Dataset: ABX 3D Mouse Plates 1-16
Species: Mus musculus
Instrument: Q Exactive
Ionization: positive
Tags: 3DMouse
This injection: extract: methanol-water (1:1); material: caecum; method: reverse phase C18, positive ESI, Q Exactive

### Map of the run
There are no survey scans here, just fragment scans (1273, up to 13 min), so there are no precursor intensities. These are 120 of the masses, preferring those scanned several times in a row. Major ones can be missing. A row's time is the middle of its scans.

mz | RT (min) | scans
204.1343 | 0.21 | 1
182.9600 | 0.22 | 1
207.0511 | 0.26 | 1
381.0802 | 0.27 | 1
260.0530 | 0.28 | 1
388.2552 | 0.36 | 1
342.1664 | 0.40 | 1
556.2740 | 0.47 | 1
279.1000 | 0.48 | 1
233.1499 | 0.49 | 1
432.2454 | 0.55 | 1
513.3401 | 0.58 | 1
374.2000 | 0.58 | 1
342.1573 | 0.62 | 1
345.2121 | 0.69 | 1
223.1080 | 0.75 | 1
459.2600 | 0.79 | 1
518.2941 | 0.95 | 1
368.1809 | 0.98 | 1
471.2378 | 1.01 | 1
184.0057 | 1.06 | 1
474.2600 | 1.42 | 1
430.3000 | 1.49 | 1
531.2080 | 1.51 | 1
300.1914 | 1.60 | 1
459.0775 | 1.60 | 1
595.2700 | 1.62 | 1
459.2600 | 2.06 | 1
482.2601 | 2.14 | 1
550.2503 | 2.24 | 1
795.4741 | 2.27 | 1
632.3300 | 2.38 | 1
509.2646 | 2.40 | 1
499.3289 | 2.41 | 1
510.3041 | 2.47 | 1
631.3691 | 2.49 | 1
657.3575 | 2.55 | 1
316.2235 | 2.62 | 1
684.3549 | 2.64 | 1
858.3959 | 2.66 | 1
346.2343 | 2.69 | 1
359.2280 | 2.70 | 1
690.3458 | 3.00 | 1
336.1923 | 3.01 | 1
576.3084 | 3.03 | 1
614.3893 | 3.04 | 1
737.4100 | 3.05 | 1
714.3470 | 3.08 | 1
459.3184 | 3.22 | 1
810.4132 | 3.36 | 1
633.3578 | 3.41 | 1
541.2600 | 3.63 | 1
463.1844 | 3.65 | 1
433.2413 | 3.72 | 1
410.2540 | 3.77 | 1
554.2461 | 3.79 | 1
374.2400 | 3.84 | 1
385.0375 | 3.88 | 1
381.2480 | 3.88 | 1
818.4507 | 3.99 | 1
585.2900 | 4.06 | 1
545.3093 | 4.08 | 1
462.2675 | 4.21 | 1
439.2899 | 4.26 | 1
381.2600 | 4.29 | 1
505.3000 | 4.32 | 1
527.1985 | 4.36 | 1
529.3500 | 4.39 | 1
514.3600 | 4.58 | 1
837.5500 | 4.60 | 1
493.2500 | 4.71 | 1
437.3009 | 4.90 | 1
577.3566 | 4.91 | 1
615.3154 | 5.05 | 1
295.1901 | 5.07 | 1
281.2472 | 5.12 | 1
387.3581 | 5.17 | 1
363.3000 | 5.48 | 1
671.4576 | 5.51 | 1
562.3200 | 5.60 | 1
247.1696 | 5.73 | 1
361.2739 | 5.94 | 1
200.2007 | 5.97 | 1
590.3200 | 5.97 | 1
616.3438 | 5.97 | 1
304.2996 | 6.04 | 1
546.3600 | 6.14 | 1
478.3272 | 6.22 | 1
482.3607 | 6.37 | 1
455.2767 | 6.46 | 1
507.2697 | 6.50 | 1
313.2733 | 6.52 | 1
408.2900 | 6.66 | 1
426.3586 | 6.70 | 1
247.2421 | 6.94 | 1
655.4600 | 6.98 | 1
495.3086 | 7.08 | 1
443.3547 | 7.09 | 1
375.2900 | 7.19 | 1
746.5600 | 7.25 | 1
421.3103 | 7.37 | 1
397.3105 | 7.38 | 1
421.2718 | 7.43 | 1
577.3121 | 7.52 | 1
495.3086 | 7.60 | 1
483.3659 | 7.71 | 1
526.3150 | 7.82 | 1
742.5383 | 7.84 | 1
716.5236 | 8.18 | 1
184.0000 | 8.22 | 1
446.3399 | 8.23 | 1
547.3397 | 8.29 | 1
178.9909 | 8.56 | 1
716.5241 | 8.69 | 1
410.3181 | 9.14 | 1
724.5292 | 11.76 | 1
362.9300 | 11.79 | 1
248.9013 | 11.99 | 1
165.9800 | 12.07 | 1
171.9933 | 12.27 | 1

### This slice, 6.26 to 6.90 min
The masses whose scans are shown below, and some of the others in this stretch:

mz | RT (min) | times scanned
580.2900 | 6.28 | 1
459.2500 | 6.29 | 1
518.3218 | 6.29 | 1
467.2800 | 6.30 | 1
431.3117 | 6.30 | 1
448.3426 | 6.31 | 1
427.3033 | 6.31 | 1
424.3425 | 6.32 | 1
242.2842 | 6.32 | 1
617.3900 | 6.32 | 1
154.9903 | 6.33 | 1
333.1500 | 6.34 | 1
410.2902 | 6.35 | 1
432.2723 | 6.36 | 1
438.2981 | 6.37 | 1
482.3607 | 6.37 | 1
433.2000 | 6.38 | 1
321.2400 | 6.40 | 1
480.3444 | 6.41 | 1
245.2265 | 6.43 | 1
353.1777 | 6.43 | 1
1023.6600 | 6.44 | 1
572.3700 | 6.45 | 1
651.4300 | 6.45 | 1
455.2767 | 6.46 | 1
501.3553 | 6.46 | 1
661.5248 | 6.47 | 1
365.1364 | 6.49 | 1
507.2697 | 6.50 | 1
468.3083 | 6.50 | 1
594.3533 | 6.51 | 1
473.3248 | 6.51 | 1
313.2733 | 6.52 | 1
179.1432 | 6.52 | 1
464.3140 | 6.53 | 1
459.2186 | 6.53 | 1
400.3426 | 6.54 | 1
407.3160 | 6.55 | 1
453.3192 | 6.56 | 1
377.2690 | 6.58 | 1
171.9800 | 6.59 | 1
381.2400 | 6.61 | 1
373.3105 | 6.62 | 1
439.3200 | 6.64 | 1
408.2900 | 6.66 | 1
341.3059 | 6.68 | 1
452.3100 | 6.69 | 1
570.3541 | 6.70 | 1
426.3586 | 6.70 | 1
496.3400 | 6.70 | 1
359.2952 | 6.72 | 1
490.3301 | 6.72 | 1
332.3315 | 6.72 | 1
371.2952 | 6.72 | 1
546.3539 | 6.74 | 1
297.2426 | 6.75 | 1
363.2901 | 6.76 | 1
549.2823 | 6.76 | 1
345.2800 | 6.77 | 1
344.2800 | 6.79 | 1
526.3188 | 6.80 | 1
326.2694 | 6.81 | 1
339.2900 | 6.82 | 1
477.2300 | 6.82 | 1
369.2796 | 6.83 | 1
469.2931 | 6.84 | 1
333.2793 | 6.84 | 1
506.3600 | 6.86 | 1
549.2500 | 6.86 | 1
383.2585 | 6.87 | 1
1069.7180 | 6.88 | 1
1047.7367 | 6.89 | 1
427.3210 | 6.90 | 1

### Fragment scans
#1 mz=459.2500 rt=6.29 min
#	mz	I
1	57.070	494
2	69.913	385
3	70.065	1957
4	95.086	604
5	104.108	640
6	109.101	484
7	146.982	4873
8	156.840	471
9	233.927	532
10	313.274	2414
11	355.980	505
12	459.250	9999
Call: Low-mass fragments fit 109.101 C8H13+, 104.108 C5H14NO+, 95.086 C7H11+, 70.065 C4H8N+, 57.070 C4H9+. No confident formula. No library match.

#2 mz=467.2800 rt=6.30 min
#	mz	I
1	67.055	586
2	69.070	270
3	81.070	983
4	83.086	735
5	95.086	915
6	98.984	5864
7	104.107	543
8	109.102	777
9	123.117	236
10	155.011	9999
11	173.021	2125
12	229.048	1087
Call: Low-mass fragments fit 109.102 C8H13+, 104.107 C5H14NO+, 95.086 C7H11+, 83.086 C6H11+, 81.070 C6H9+, 67.055 C5H7+. No confident formula. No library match.

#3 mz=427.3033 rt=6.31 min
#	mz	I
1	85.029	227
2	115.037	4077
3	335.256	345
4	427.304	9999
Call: Tentative composition C22H44NaO6+. Estimated probability 0.84.
Peak assignments: 85.029: C4H5O2+; 115.037: C3H8NaO3+; 335.256: C19H36NaO3+ (loss of C3H8O3); 427.304: C22H44NaO6+ (precursor)

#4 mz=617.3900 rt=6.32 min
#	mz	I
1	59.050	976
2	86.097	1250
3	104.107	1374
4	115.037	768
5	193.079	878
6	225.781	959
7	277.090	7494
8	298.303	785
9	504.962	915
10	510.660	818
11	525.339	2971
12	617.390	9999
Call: Low-mass fragments fit 104.107 C5H14NO+, 86.097 C5H12N+, 59.050 C3H7O+. No confident formula. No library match.

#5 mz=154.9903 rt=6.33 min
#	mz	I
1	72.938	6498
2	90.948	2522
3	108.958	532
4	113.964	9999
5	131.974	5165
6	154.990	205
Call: Reads as inorganic or metal-containing ion. Estimated probability 0.80.

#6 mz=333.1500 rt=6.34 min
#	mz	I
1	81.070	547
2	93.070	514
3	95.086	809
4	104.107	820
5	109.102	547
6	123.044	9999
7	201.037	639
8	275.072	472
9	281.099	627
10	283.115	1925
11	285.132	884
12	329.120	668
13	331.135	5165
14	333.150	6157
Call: Low-mass fragments fit 123.044 C7H7O2+, 109.102 C8H13+, 104.107 C5H14NO+, 95.086 C7H11+, 93.070 C7H9+, 81.070 C6H9+. No confident formula. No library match.

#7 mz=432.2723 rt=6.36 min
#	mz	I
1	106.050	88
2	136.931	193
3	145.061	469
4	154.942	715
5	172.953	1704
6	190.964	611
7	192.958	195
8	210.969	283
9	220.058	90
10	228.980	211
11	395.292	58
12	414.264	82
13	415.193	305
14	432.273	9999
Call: Ion formula C23H39NNaO5+; adduct and structure open. Another ion of the same compound would help confirm this.

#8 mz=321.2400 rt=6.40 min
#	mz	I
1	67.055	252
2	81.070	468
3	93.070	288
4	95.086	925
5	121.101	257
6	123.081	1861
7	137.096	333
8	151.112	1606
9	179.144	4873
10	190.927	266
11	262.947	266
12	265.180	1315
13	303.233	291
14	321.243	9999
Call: Low-mass fragments fit 121.101 C9H13+, 95.086 C7H11+, 93.070 C7H9+, 81.070 C6H9+, 67.055 C5H7+. No confident formula. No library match.

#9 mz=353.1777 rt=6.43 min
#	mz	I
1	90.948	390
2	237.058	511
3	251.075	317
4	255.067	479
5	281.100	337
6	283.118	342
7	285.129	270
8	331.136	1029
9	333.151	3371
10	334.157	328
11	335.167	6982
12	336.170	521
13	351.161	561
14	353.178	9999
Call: Mass differences fit H2O to 335.167. Tentative formulas, best first: C20H22FN4O+ 0.63. If right, neutral C20H21FN4O, [M+H]+. Under C20H22FN4O+: fragments: 335.167 C20H20FN4+, 237.058 C13H6FN4+. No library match.

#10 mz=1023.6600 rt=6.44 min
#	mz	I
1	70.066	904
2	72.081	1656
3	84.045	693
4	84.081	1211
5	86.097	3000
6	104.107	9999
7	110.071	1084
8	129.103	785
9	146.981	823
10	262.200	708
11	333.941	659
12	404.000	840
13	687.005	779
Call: Tentative composition C48H87N12O12+. Another ion of the same compound would help confirm this. Estimated probability 0.58.
Peak assignments: 70.066: C4H8N+; 72.081: C4H10N+; 84.045: C4H6NO+; 84.081: C5H10N+; 86.097: C5H12N+; 104.107: C5H14NO+; 110.071: C5H8N3+; 129.103: C6H13N2O+; 262.200: C9H24N7O2+

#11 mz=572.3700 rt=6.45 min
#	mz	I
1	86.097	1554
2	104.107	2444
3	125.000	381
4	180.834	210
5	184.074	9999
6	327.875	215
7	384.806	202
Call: lysophosphatidylcholine; LPC 22:4; C30H54NO7P; [M+H]+.
Peak assignments: 86.097: C5H12N+; 104.107: C5H14NO+; 184.074: C5H15NO4P+

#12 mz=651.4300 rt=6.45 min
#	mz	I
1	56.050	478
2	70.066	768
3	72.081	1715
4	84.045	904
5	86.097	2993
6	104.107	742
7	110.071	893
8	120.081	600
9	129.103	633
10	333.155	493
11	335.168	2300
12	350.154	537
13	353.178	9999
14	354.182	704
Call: Low-mass fragments fit 129.103 C6H13N2O+, 120.081 C8H10N+, 110.071 C5H8N3+, 104.107 C5H14NO+, 86.097 C5H12N+, 84.045 C4H6NO+, 72.081 C4H10N+, 70.066 C4H8N+. No confident formula. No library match.

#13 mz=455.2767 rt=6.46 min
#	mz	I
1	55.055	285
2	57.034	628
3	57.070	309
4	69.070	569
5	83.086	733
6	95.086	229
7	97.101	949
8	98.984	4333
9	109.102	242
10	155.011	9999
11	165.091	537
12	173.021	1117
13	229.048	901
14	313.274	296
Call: Tentatively the lipid LPG O-15:1 (C21H43O8P, [M+H]+). Estimated probability 0.50.
Peak assignments: 57.034: C3H5O+; 69.070: C5H9+; 83.086: C6H11+; 97.101: C7H13+; 98.984: H4O4P+; 155.011: C3H8O5P+; 165.091: C10H13O2+; 173.021: C3H10O6P+; 229.048: C6H14O7P+

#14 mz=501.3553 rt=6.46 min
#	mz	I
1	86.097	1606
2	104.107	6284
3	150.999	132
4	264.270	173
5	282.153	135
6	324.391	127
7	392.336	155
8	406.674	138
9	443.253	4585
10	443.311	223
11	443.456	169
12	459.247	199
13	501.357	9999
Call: Low-mass fragments fit 104.107 C5H14NO+, 86.097 C5H12N+. No confident formula. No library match.

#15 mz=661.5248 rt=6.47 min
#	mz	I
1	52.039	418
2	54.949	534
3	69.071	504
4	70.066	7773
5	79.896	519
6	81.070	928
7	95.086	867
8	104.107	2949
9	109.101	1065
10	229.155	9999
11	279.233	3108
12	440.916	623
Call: Low-mass fragments fit 109.101 C8H13+, 104.107 C5H14NO+, 95.086 C7H11+, 81.070 C6H9+, 70.066 C4H8N+. No confident formula. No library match.

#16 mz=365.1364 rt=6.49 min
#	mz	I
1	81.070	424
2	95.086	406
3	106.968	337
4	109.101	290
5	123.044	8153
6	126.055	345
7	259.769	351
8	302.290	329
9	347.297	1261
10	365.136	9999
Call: Tentative composition C20H22NaO5+. A better scan would help confirm this. Estimated probability 0.72.
Peak assignments: 81.070: C6H9+; 95.086: C7H11+; 123.044: C7H7O2+; 365.136: C20H22NaO5+ (precursor)

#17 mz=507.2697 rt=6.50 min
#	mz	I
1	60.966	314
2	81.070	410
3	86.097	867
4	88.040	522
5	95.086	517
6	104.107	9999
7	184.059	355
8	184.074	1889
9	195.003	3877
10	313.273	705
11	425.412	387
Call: Ion formula C22H45NaO9P+; adduct and structure open. A better scan would help confirm this. Some main peaks are unassigned, so the spectrum may be mixed.

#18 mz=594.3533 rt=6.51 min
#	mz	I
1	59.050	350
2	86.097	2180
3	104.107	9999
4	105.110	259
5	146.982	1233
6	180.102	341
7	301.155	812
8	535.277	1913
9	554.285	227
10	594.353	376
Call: Elutes with scan 11, and the two masses fit one molecule, C30H54NO7P, as [M+H]+ there and [M+Na]+ here. Tentatively the lipid LPC 22:4 (C30H54NO7P, [M+Na]+). Estimated probability 0.62.
Peak assignments: 86.097: C5H12N+; 104.107: C5H14NO+; 146.982: C2H5NaO4P+; 301.155: C13H27NaO4P+; 594.353: C30H54NNaO7P+ (precursor)

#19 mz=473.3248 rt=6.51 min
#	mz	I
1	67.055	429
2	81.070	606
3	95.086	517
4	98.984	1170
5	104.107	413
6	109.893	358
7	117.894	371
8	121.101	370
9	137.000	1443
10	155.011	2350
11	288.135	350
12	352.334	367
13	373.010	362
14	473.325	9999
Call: Low-mass fragments fit 121.101 C9H13+, 104.107 C5H14NO+, 95.086 C7H11+, 81.070 C6H9+, 67.055 C5H7+. No confident formula. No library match.

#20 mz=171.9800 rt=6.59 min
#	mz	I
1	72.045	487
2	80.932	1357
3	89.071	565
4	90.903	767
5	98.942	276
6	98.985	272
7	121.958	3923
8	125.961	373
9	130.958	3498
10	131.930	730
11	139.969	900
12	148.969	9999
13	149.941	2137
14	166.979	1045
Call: Reads as inorganic or metal-containing ion. Estimated probability 0.80.

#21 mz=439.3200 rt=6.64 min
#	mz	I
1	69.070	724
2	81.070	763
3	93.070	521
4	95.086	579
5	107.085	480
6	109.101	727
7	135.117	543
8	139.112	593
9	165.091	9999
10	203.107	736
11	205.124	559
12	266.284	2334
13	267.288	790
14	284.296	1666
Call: Tentative composition C29H43O3+. A better scan would help confirm this. Estimated probability 0.65.
Peak assignments: 69.070: C5H9+; 81.070: C6H9+; 93.070: C7H9+; 95.086: C7H11+; 107.085: C8H11+; 109.101: C8H13+; 135.117: C10H15+; 139.112: C9H15O+; 165.091: C10H13O2+; 203.107: C13H15O2+; 205.124: C13H17O2+

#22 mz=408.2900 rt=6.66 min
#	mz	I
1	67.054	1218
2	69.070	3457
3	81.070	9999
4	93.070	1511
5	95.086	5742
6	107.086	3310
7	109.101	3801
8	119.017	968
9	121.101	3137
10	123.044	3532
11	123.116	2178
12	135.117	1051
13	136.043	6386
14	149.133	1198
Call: Low-mass fragments fit 149.133 C11H17+, 135.117 C10H15+, 123.044 C7H7O2+, 121.101 C9H13+, 109.101 C8H13+, 107.086 C8H11+, 95.086 C7H11+, 93.070 C7H9+, 81.070 C6H9+, 69.070 C5H9+, 67.054 C5H7+. No confident formula. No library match.

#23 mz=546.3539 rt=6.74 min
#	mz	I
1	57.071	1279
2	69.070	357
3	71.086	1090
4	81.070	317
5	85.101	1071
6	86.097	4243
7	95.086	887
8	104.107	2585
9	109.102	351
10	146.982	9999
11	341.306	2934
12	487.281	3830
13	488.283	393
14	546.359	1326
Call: Ion C26H54NNaO7P+, likely [M+Na]+ of C26H54NO7P; structure open. Estimated probability 1.00.
Peak assignments: 57.071: C4H9+; 71.086: C5H11+; 85.101: C6H13+; 86.097: C5H12N+; 95.086: C7H11+; 104.107: C5H14NO+; 146.982: C2H5NaO4P+; 341.306: C21H41O3+; 487.281: C23H45NaO7P+ (loss of C3H9N); 546.359: C26H54NNaO7P+ (precursor)

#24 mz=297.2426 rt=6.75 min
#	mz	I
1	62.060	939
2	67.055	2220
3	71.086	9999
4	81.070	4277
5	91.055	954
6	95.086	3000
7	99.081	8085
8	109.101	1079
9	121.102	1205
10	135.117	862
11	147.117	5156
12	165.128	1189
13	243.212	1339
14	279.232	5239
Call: Tentatively the lipid FA 18:2;O (C18H32O3, [M+H]+). Estimated probability 0.67.
Peak assignments: 67.055: C5H7+; 71.086: C5H11+; 81.070: C6H9+; 91.055: C7H7+; 95.086: C7H11+; 99.081: C6H11O+ (loss of C12H22O2); 109.101: C8H13+ (loss of C10H20O3); 121.102: C9H13+ (loss of C9H20O3); 135.117: C10H15+ (loss of C8H18O3); 147.117: C11H15+; 165.128: C11H17O+ (loss of C7H16O2); 243.212: C18H27+ (loss of 3 H2O); 279.232: C18H31O2+ (loss of H2O)

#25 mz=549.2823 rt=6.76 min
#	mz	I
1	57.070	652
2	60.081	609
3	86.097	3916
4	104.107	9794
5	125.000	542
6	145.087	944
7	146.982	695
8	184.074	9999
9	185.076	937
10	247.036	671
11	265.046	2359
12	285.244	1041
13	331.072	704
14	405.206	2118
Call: Low-mass fragments fit 145.087 C7H13O3+, 104.107 C5H14NO+, 86.097 C5H12N+, 60.081 C3H10N+, 57.070 C4H9+. No confident formula. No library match.

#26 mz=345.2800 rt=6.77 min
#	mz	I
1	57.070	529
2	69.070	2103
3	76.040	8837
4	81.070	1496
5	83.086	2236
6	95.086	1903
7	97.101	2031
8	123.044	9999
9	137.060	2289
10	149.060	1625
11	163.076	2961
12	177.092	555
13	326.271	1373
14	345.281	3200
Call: Tentative composition C23H37O2+. A better scan would help confirm this. Estimated probability 0.74.
Peak assignments: 57.070: C4H9+; 69.070: C5H9+; 81.070: C6H9+; 83.086: C6H11+; 95.086: C7H11+; 97.101: C7H13+; 123.044: C7H7O2+; 137.060: C8H9O2+; 149.060: C9H9O2+ (loss of C14H28); 163.076: C10H11O2+ (loss of C13H26); 177.092: C11H13O2+ (loss of C12H24); 345.281: C23H37O2+ (precursor)

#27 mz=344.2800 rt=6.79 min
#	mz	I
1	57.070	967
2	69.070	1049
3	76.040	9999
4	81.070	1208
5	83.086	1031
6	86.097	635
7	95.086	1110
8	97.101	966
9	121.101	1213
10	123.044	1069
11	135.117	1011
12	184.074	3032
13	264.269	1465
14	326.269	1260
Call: Mass differences fit H2O to 326.269. Low-mass fragments fit 135.117 C10H15+, 123.044 C7H7O2+, 121.101 C9H13+, 97.101 C7H13+, 95.086 C7H11+, 86.097 C5H12N+, 83.086 C6H11+, 81.070 C6H9+, 76.040 C2H6NO2+, 69.070 C5H9+, 57.070 C4H9+. No confident formula. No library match.

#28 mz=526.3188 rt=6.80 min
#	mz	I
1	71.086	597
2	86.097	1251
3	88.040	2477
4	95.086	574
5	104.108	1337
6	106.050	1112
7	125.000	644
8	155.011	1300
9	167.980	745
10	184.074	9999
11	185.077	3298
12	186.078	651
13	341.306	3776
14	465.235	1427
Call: Low-mass fragments fit 106.050 C3H8NO3+, 104.108 C5H14NO+, 95.086 C7H11+, 88.040 C3H6NO2+, 86.097 C5H12N+, 71.086 C5H11+. No confident formula. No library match.

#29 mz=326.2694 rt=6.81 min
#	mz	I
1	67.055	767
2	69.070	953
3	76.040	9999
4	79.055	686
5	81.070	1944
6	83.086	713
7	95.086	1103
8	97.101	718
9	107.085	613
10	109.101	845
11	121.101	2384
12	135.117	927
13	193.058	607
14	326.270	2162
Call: Probably FA 17:1 amide of glycine, C19H35NO3, as [M+H]+. Estimated probability 0.74.
Peak assignments: 67.055: C5H7+; 69.070: C5H9+; 76.040: C2H6NO2+; 79.055: C6H7+; 81.070: C6H9+; 83.086: C6H11+; 95.086: C7H11+; 97.101: C7H13+; 107.085: C8H11+; 109.101: C8H13+; 121.101: C9H13+; 135.117: C10H15+ (loss of C9H21NO3); 326.270: C19H36NO3+ (precursor)

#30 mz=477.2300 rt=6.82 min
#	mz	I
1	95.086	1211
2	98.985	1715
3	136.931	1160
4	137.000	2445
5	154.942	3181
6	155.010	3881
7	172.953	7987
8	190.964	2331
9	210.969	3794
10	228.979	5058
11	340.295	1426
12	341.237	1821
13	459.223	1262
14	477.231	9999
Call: Low-mass fragments fit 95.086 C7H11+. No confident formula. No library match.

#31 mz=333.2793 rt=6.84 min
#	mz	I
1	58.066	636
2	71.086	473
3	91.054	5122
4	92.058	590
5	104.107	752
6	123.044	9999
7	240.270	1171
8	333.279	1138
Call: Tentative composition C22H37O2+. Estimated probability 0.73.
Peak assignments: 71.086: C5H11+; 91.054: C7H7+; 123.044: C7H7O2+; 333.279: C22H37O2+ (precursor)

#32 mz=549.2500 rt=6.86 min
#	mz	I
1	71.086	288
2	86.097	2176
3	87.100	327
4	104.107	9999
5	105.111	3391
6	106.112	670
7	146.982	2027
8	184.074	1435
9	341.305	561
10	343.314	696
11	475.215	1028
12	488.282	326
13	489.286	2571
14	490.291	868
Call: Low-mass fragments fit 104.107 C5H14NO+, 86.097 C5H12N+. No confident formula. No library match.

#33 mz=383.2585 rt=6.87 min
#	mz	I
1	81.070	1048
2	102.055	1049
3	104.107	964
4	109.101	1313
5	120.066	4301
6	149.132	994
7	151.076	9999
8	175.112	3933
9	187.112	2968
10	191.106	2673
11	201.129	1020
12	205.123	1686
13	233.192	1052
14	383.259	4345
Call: Tentative composition C25H35O3+. Estimated probability 0.90.
Peak assignments: 81.070: C6H9+; 109.101: C8H13+; 149.132: C11H17+; 151.076: C9H11O2+; 175.112: C12H15O+; 187.112: C13H15O+ (loss of C12H20O2); 191.106: C12H15O2+ (loss of C13H20O); 201.129: C14H17O+ (loss of C11H18O2); 205.123: C13H17O2+ (loss of C12H18O); 383.259: C25H35O3+ (precursor)

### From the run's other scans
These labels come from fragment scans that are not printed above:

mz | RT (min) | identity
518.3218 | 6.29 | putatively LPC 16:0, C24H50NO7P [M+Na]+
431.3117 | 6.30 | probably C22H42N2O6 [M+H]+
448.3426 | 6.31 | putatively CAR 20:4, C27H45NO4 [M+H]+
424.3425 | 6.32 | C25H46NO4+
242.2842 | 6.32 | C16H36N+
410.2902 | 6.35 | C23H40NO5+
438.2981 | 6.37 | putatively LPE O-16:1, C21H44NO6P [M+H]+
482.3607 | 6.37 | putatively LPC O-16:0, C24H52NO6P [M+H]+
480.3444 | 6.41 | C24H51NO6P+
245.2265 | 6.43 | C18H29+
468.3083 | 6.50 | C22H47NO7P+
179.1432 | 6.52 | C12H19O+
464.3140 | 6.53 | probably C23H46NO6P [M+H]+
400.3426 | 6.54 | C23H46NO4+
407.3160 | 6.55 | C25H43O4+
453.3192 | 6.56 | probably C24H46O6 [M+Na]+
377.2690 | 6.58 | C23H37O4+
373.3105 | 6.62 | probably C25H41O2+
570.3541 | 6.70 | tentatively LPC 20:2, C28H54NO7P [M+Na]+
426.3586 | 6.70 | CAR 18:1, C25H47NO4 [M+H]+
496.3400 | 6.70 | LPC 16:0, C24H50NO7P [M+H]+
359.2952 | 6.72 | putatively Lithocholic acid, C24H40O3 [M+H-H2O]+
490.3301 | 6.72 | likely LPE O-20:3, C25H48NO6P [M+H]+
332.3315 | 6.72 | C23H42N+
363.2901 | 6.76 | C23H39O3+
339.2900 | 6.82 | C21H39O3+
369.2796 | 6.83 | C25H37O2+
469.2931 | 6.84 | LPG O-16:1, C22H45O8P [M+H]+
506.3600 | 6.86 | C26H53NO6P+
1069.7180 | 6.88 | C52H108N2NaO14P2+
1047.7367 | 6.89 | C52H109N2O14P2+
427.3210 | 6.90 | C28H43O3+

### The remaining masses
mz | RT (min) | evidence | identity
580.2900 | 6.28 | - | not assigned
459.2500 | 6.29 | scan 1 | not assigned
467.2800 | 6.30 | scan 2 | not assigned
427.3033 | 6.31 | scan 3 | tentatively C22H44NaO6+
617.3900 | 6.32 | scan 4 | not assigned
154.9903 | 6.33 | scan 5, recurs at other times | probably an inorganic or metal-containing ion (perhaps background, or a peak's tail)
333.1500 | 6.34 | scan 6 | not assigned
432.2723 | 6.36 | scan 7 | probably C23H39NNaO5+
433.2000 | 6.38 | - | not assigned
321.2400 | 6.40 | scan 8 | not assigned
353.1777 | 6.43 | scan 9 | not assigned
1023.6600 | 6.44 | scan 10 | tentatively C48H87N12O12+
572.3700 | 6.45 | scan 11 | LPC 22:4, C30H54NO7P [M+H]+
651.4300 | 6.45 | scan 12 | not assigned
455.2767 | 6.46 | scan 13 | tentatively LPG O-15:1, C21H43O8P [M+H]+
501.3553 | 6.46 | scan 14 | not assigned
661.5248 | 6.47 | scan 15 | not assigned
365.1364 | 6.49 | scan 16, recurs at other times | tentatively C20H22NaO5+ (perhaps background, or a peak's tail)
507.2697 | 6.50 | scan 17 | probably C22H45NaO9P+ (the spectrum may be mixed)
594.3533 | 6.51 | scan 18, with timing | probably [M+Na]+ of the molecule that gives 572.3700 (LPC 22:4)
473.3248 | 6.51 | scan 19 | not assigned
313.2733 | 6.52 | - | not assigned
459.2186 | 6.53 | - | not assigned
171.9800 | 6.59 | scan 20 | probably an inorganic or metal-containing ion
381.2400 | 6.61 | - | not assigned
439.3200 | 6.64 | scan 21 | tentatively C29H43O3+
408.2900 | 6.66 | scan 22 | not assigned
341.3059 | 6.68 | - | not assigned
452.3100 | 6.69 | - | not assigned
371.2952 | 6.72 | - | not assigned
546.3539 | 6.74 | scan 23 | probably C26H54NO7P [M+Na]+
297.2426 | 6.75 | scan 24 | tentatively FA 18:2;O, C18H32O3 [M+H]+
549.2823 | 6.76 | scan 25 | not assigned
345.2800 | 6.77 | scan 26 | tentatively C23H37O2+
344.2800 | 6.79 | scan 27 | not assigned
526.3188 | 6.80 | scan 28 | not assigned
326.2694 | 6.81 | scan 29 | likely FA 17:1 amide of glycine, C19H35NO3 [M+H]+
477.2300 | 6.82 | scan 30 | not assigned
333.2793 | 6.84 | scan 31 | tentatively C22H37O2+
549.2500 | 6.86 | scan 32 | not assigned
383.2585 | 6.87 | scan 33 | tentatively C25H35O3+

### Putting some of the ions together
- At 6.45 min, 2 masses probably come from one molecule, LPC 22:4 (C30H54NO7P): 572.3700 [M+H]+ and 594.3533 [M+Na]+.